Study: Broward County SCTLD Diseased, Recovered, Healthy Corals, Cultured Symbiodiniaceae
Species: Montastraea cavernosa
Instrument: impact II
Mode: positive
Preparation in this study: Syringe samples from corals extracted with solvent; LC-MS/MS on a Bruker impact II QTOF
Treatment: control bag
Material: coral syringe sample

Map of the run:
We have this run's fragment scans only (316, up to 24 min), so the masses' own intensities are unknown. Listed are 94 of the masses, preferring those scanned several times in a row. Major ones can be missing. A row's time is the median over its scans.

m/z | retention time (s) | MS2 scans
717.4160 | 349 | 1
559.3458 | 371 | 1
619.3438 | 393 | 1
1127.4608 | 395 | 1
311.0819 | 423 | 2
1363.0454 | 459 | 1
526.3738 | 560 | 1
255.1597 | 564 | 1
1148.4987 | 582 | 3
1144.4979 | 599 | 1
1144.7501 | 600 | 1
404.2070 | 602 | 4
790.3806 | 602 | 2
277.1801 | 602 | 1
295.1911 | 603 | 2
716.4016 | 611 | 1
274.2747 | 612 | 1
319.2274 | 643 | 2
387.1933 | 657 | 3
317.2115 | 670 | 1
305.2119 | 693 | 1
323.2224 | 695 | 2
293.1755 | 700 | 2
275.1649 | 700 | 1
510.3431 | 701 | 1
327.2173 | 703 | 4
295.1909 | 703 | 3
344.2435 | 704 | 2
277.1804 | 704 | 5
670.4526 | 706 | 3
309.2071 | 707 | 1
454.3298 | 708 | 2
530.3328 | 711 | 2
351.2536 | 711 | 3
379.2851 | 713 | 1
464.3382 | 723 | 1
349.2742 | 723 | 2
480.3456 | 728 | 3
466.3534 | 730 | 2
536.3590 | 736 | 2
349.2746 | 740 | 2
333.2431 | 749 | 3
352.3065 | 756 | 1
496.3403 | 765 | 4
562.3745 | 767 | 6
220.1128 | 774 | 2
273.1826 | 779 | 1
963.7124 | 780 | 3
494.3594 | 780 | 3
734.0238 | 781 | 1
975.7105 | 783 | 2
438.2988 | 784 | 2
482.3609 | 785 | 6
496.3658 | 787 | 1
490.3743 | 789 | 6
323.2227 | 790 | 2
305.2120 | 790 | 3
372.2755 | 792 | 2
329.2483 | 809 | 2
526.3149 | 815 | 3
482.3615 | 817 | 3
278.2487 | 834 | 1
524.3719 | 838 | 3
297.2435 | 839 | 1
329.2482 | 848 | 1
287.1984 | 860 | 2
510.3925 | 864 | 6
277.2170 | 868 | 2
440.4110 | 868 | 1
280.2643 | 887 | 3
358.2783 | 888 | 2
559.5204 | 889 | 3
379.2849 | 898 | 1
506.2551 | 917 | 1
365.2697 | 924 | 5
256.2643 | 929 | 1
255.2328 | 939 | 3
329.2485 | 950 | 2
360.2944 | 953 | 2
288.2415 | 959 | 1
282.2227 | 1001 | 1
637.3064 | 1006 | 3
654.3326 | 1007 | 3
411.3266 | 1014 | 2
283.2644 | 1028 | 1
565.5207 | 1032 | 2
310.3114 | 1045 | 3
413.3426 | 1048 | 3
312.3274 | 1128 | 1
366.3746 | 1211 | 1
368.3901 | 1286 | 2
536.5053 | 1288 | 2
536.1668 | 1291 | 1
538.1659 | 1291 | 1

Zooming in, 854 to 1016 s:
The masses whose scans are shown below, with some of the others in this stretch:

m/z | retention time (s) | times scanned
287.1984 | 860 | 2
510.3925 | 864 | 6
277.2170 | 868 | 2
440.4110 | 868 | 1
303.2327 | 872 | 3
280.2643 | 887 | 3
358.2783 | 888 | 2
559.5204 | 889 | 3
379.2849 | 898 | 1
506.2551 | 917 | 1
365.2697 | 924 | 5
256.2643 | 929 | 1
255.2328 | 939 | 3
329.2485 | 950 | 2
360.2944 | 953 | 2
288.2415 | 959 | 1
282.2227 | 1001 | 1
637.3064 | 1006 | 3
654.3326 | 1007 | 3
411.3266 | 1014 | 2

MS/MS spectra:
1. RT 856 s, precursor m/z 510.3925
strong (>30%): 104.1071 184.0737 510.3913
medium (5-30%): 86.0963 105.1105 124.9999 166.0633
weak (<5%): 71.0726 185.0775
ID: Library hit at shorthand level: LPC O-18:0 | C26H56NO6P | [M+H]+.
Fragment ions:
510.3913: C26H57NO6P+ (precursor)
184.0737: C5H15NO4P+
166.0633: C5H13NO3P+
124.9999: C2H6O4P+
104.1071: C5H14NO+
86.0963: C5H12N+

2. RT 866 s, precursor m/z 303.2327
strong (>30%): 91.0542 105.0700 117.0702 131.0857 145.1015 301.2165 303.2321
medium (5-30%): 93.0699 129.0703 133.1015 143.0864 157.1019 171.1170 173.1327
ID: Ion formula C20H31O2+; adduct and structure open. (p = 1.00).
Fragment ions:
303.2321: C20H31O2+ (precursor)
173.1327: C13H17+
171.1170: C13H15+
157.1019: C12H13+
145.1015: C11H13+
143.0864: C11H11+
133.1015: C10H13+
131.0857: C10H11+
129.0703: C10H9+
117.0702: C9H9+
105.0700: C8H9+
93.0699: C7H9+
91.0542: C7H7+

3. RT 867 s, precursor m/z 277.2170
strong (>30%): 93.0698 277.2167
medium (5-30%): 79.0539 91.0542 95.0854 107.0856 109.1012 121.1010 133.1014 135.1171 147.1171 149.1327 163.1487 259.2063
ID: Ion formula C18H29O2+; adduct and structure open. (p = 1.00).
Fragment ions:
277.2167: C18H29O2+ (precursor)
259.2063: C18H27O+ loss of H2O
163.1487: C12H19+
149.1327: C11H17+
147.1171: C11H15+
135.1171: C10H15+
133.1014: C10H13+
121.1010: C9H13+
109.1012: C8H13+
107.0856: C8H11+
95.0854: C7H11+
93.0698: C7H9+
91.0542: C7H7+
79.0539: C6H7+

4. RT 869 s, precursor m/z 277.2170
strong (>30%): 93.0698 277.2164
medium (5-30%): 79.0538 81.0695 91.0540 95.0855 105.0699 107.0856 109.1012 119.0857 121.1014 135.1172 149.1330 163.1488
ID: Ion formula C18H29O2+; adduct and structure open. (p = 1.00).
Fragment ions:
277.2164: C18H29O2+ (precursor)
163.1488: C12H19+
149.1330: C11H17+
135.1172: C10H15+
121.1014: C9H13+
119.0857: C9H11+
109.1012: C8H13+
107.0856: C8H11+
105.0699: C8H9+
95.0855: C7H11+
93.0698: C7H9+
91.0540: C7H7+
81.0695: C6H9+
79.0538: C6H7+

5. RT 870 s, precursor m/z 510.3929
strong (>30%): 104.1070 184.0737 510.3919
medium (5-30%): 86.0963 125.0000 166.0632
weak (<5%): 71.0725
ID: LPC O-18:0, C26H56NO6P, [M+H]+ (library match).
Fragment ions:
510.3919: C26H57NO6P+ (precursor)
184.0737: C5H15NO4P+
166.0632: C5H13NO3P+
125.0000: C2H6O4P+
104.1070: C5H14NO+
86.0963: C5H12N+

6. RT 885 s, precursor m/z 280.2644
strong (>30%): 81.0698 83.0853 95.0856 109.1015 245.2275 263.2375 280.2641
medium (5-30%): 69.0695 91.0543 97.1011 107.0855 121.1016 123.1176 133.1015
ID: Ion formula C18H34NO+; adduct and structure open. (p = 0.99).
Fragment ions:
280.2641: C18H34NO+ (precursor)
263.2375: C18H31O+ loss of NH3
245.2275: C18H29+ loss of H2O + NH3
133.1015: C10H13+
123.1176: C9H15+
121.1016: C9H13+
109.1015: C8H13+
107.0855: C8H11+
97.1011: C7H13+
95.0856: C7H11+
91.0543: C7H7+
83.0853: C6H11+
81.0698: C6H9+
69.0695: C5H9+

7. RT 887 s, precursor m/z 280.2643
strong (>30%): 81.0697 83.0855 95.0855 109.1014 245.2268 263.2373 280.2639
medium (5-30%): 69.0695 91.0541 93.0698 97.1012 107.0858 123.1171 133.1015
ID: Ion formula C18H34NO+; adduct and structure open. (p = 0.99).
Fragment ions:
280.2639: C18H34NO+ (precursor)
263.2373: C18H31O+ loss of NH3
245.2268: C18H29+ loss of H2O + NH3
133.1015: C10H13+
123.1171: C9H15+
109.1014: C8H13+
107.0858: C8H11+
97.1012: C7H13+
95.0855: C7H11+
93.0698: C7H9+
91.0541: C7H7+
83.0855: C6H11+
81.0697: C6H9+
69.0695: C5H9+

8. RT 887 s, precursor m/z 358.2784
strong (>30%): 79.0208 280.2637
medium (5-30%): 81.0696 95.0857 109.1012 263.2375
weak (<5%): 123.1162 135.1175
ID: Formula only (level 4): C20H39NO2S, [M+H]+.
Fragment ions:
280.2637: C18H34NO+ loss of C2H6OS
263.2375: C18H31O+
135.1175: C10H15+
123.1162: C9H15+
109.1012: C8H13+
95.0857: C7H11+
81.0696: C6H9+
79.0208: C2H7OS+

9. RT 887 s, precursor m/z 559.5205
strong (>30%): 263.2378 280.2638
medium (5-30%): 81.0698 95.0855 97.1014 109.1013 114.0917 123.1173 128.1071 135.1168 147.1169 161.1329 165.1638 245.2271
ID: Ion formula C36H67N2O2+; adduct and structure open. (p = 0.99).
Fragment ions:
280.2638: C18H34NO+
263.2378: C18H31O+
245.2271: C18H29+
165.1638: C12H21+
161.1329: C12H17+
147.1169: C11H15+
135.1168: C10H15+
128.1071: C7H14NO+
123.1173: C9H15+
114.0917: C6H12NO+
109.1013: C8H13+
97.1014: C7H13+
95.0855: C7H11+
81.0698: C6H9+

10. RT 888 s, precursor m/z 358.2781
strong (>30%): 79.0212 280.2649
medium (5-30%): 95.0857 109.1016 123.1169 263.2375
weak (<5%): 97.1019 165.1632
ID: Ion C20H40NO2S+; neutral C20H39NO2S, RDBE 2; structure open.
Fragment ions:
280.2649: C18H34NO+ loss of C2H6OS
263.2375: C18H31O+
165.1632: C12H21+
123.1169: C9H15+
109.1016: C8H13+
97.1019: C7H13+
95.0857: C7H11+
79.0212: C2H7OS+

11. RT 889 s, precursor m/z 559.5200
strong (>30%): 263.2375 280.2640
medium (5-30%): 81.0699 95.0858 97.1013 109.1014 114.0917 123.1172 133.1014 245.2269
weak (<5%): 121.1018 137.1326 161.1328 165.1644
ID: Ion formula C36H67N2O2+; adduct and structure open. (p = 0.99).
Fragment ions:
280.2640: C18H34NO+
263.2375: C18H31O+
245.2269: C18H29+
165.1644: C12H21+
161.1328: C12H17+
137.1326: C10H17+
133.1014: C10H13+
123.1172: C9H15+
121.1018: C9H13+
114.0917: C6H12NO+
109.1014: C8H13+
97.1013: C7H13+
95.0858: C7H11+
81.0699: C6H9+

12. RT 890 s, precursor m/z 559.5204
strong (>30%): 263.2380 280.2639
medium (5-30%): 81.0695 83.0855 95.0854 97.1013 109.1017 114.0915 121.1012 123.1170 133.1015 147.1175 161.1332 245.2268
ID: Ion formula C36H67N2O2+; adduct and structure open. (p = 0.99).
Fragment ions:
280.2639: C18H34NO+
263.2380: C18H31O+
245.2268: C18H29+
161.1332: C12H17+
147.1175: C11H15+
133.1015: C10H13+
123.1170: C9H15+
121.1012: C9H13+
114.0915: C6H12NO+
109.1017: C8H13+
97.1013: C7H13+
95.0854: C7H11+
83.0855: C6H11+
81.0695: C6H9+

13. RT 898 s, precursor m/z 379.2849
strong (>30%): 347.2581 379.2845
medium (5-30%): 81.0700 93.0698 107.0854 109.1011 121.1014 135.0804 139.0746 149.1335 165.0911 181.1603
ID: Level 4: C23H39O4+.
Fragment ions:
379.2845: C23H39O4+ (precursor)
347.2581: C22H35O3+ loss of CH4O
165.0911: C10H13O2+
149.1335: C11H17+
139.0746: C8H11O2+
135.0804: C9H11O+
121.1014: C9H13+
109.1011: C8H13+
107.0854: C8H11+
93.0698: C7H9+
81.0700: C6H9+

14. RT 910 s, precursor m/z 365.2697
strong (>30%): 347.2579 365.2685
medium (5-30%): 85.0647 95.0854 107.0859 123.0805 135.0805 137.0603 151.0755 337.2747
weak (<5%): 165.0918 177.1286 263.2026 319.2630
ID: Ion formula C22H37O4+; adduct and structure open. (p = 0.99).
Structure candidates for C22H36O4 [M+H]+, most likely first:
CC(C)CCC1=C(O)C(C)(CCC(C)C)C(=O)C(C(=O)CC(C)C)=C1O: 0.11
2-[(E)-hexadec-14-enoyl]-3,4-dihydroxycyclohex-2-en-1-one, CC=CCCCCCCCCCCCCC(=O)C1=C(O)C(O)CCC1=O: 0.06
CCCCCCCCCCCCCCCC1=C(O)C(=O)C(C)=C(O)C1=O: 0.05
CCCCCCCCCCCC(=O)C1=C(O)C(C)(C)C(=O)C(C)(C)C1=O: 0.04
something else: 0.74
Fragment ions:
365.2685: C22H37O4+ (precursor)
347.2579: C22H35O3+ loss of H2O
337.2747: C21H37O3+ loss of CO
319.2630: C21H35O2+ loss of CH2O2
177.1286: C12H17O+
165.0918: C10H13O2+
151.0755: C9H11O2+
137.0603: C8H9O2+
135.0805: C9H11O+
123.0805: C8H11O+
107.0859: C8H11+
95.0854: C7H11+
85.0647: C5H9O+

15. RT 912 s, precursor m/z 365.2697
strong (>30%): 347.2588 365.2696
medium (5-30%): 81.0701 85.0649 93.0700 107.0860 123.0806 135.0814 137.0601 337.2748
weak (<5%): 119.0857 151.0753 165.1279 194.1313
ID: Ion formula C22H37O4+; adduct and structure open. (p = 0.99).
Fragment ions:
365.2696: C22H37O4+ (precursor)
347.2588: C22H35O3+ loss of H2O
337.2748: C21H37O3+ loss of CO
165.1279: C11H17O+
151.0753: C9H11O2+
137.0601: C8H9O2+
135.0814: C9H11O+
123.0806: C8H11O+
119.0857: C9H11+
107.0860: C8H11+
93.0700: C7H9+
85.0649: C5H9O+
81.0701: C6H9+

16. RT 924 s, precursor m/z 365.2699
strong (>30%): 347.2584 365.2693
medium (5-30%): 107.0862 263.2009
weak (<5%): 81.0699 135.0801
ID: Ion C22H37O4+, likely [M+H]+ of C22H36O4; structure open. (p = 0.76).
Structure candidates for C22H36O4 [M+H]+, most likely first:
2,4-dihydroxy-6-pentadecylbenzoic acid, CCCCCCCCCCCCCCCc1cc(O)cc(O)c1C(=O)O: 0.07
CC(C)=CCC(O)C1(C)C(CC=C(C)C)C(=O)C(C(=O)CC(C)C)C1O: 0.06
CCCC12CCCC(O1)C1(C(=O)OC)CCCCCCCCCC2C1=O: 0.04
something else: 0.83
Fragment ions:
365.2693: C22H37O4+ (precursor)
347.2584: C22H35O3+ loss of H2O
263.2009: C17H27O2+
135.0801: C9H11O+
107.0862: C8H11+
81.0699: C6H9+

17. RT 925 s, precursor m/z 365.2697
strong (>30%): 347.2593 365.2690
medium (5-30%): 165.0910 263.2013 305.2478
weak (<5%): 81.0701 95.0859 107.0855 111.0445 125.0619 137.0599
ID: Ion C22H37O4+, likely [M+H]+ of C22H36O4; structure open. (p = 0.91).
Fragment ions:
365.2690: C22H37O4+ (precursor)
347.2593: C22H35O3+ loss of H2O
305.2478: C20H33O2+ loss of C2H4O2
263.2013: C17H27O2+
165.0910: C10H13O2+
137.0599: C8H9O2+
111.0445: C6H7O2+
107.0855: C8H11+
95.0859: C7H11+
81.0701: C6H9+

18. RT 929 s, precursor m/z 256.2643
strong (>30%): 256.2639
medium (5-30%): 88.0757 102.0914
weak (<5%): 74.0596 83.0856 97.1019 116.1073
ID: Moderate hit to Palmitamide, CCCCCCCCCCCCCCCC(N)=O; C16H33NO as [M+H]+. The formula is firmer than the structure. Lipid shorthand: FA 16:0 amide. Branching and double-bond position are not determined by this spectrum.
Fragment ions:
256.2639: C16H34NO+ (precursor)
116.1073: C6H14NO+
102.0914: C5H12NO+
97.1019: C7H13+
88.0757: C4H10NO+
83.0856: C6H11+
74.0596: C3H8NO+

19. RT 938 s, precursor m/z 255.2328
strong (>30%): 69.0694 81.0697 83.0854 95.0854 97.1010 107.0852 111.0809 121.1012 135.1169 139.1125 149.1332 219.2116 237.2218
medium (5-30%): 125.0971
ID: Ion formula C16H31O2+; adduct and structure open. (p = 1.00).
Fragment ions:
237.2218: C16H29O+ loss of H2O
219.2116: C16H27+ loss of 2 H2O
139.1125: C9H15O+
135.1169: C10H15+
125.0971: C8H13O+
121.1012: C9H13+
111.0809: C7H11O+
107.0852: C8H11+
97.1010: C7H13+
95.0854: C7H11+
83.0854: C6H11+
81.0697: C6H9+
69.0694: C5H9+

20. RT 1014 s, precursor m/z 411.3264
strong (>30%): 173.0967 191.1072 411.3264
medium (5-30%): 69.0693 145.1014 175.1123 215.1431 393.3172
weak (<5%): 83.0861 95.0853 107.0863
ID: Ion formula C28H43O2+; adduct and structure open. (p = 1.00).
Fragment ions:
411.3264: C28H43O2+ (precursor)
393.3172: C28H41O+ loss of H2O
215.1431: C15H19O+
191.1072: C12H15O2+
175.1123: C12H15O+
173.0967: C12H13O+
145.1014: C11H13+
107.0863: C8H11+
83.0861: C6H11+
69.0693: C5H9+

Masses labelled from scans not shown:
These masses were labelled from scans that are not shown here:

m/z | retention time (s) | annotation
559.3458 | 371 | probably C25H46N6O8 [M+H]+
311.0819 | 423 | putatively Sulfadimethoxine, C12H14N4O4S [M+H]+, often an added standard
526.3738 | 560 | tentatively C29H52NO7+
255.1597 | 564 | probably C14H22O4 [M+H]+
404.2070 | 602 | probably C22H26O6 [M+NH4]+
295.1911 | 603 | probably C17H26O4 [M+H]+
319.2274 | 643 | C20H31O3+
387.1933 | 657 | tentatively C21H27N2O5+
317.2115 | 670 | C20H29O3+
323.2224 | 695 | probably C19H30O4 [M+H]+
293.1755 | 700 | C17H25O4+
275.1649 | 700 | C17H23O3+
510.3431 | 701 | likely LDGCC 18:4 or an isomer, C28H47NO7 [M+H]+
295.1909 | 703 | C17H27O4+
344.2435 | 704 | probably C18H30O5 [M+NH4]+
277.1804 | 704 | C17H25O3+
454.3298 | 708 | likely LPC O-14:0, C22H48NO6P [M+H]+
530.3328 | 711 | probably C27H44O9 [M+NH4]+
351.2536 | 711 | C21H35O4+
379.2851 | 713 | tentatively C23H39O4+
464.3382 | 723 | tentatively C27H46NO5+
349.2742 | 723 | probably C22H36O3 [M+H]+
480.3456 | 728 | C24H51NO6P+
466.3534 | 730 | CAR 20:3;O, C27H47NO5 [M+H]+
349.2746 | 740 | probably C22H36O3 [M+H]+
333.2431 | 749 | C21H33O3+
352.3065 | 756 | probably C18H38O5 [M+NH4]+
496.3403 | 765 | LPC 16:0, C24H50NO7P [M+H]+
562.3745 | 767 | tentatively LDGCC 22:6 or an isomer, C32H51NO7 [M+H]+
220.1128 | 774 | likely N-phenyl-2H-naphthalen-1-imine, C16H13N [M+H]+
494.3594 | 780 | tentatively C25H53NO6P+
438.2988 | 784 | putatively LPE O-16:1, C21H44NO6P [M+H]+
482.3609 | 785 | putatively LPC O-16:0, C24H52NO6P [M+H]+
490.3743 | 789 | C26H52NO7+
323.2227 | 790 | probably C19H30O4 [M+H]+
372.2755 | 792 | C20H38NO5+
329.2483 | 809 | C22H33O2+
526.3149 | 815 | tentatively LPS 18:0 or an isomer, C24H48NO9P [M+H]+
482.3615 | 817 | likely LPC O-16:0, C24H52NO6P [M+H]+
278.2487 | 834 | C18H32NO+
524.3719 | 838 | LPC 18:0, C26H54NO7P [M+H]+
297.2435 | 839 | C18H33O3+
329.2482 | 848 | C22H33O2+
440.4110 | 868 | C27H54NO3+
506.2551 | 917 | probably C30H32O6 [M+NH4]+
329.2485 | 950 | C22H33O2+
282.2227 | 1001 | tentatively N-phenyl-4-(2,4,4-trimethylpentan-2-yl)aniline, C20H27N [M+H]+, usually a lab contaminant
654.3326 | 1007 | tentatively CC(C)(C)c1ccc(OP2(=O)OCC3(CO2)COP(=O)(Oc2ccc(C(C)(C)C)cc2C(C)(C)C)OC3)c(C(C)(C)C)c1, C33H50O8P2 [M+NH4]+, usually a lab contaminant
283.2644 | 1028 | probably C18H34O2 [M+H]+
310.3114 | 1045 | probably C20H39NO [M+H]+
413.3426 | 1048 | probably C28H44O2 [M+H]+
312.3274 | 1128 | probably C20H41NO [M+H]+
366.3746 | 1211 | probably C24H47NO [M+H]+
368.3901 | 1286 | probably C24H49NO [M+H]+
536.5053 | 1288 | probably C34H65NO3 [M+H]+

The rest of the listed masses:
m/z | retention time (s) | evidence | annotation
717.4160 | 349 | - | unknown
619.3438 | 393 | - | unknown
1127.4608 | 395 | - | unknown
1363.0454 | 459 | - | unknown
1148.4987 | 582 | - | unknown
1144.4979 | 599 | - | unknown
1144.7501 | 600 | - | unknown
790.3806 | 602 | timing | probably [2M+NH4]+ of the molecule that gives 404.2070 (C22H26O6)
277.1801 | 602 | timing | probably [M+H-H2O]+ of the molecule that gives 295.1911 (C17H26O4)
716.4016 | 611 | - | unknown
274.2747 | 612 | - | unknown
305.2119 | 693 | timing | probably [M+H-H2O]+ of the molecule that gives 323.2224 (C19H30O4)
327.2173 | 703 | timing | probably [M+H]+ of the molecule that gives 344.2435 (C18H30O5)
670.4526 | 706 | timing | probably [2M+NH4]+ of the molecule that gives 344.2435 (C18H30O5)
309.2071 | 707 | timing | probably [M+H-H2O]+ of the molecule that gives 344.2435 (C18H30O5)
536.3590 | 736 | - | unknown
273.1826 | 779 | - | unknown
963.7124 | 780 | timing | probably [2M+H]+ of the molecule that gives 482.3609 (putatively LPC O-16:0)
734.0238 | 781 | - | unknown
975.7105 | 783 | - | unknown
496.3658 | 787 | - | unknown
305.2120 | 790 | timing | probably [M+H-H2O]+ of the molecule that gives 323.2227 (C19H30O4)
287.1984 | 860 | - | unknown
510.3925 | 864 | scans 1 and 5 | putatively LPC O-18:0, C26H56NO6P [M+H]+
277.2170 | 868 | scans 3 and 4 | C18H29O2+
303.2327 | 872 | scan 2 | C20H31O2+
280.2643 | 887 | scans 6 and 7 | C18H34NO+
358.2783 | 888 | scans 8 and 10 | probably C20H39NO2S [M+H]+
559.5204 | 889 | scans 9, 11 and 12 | C36H67N2O2+
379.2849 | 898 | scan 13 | C23H39O4+
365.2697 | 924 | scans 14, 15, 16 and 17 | probably C22H36O4 [M+H]+
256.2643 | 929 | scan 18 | tentatively Palmitamide or an isomer, C16H33NO [M+H]+, usually a lab contaminant
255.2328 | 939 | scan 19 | C16H31O2+
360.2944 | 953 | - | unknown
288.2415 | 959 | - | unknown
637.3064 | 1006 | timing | probably [M+H]+ of the molecule that gives 654.3326 (C33H50O8P2), usually a lab contaminant
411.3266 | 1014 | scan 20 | C28H43O2+
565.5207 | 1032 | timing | probably [2M+H]+ of the molecule that gives 283.2644 (C18H34O2)
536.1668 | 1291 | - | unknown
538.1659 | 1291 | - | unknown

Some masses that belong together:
- At 602 s, 2 masses probably come from one molecule, C22H26O6: 404.2070 [M+NH4]+ and 790.3806 [2M+NH4]+.
- At 603 s, 2 masses probably come from one molecule, C17H26O4: 295.1911 [M+H]+ and 277.1801 [M+H-H2O]+.
- At 695 s, 2 masses probably come from one molecule, C19H30O4: 323.2224 [M+H]+ and 305.2119 [M+H-H2O]+.
- At 704 s, 4 masses probably come from one molecule, C18H30O5: 344.2435 [M+NH4]+, 327.2173 [M+H]+, 309.2071 [M+H-H2O]+ and 670.4526 [2M+NH4]+.
- At 785 s, 2 masses probably come from one molecule, putatively LPC O-16:0 (C24H52NO6P): 482.3609 [M+H]+ and 963.7124 [2M+H]+.
- At 790 s, 2 masses probably come from one molecule, C19H30O4: 323.2227 [M+H]+ and 305.2120 [M+H-H2O]+.
- At 1007 s, 2 masses probably come from one molecule, tentatively CC(C)(C)c1ccc(OP2(=O)OCC3(CO2)COP(=O)(Oc2ccc(C(C)(C)C)cc2C(C)(C)C)OC3)c(C(C)(C)C)c1 (C33H50O8P2), usually a lab contaminant: 654.3326 [M+NH4]+ and 637.3064 [M+H]+.
- At 1028 s, 2 masses probably come from one molecule, C18H34O2: 283.2644 [M+H]+ and 565.5207 [2M+H]+.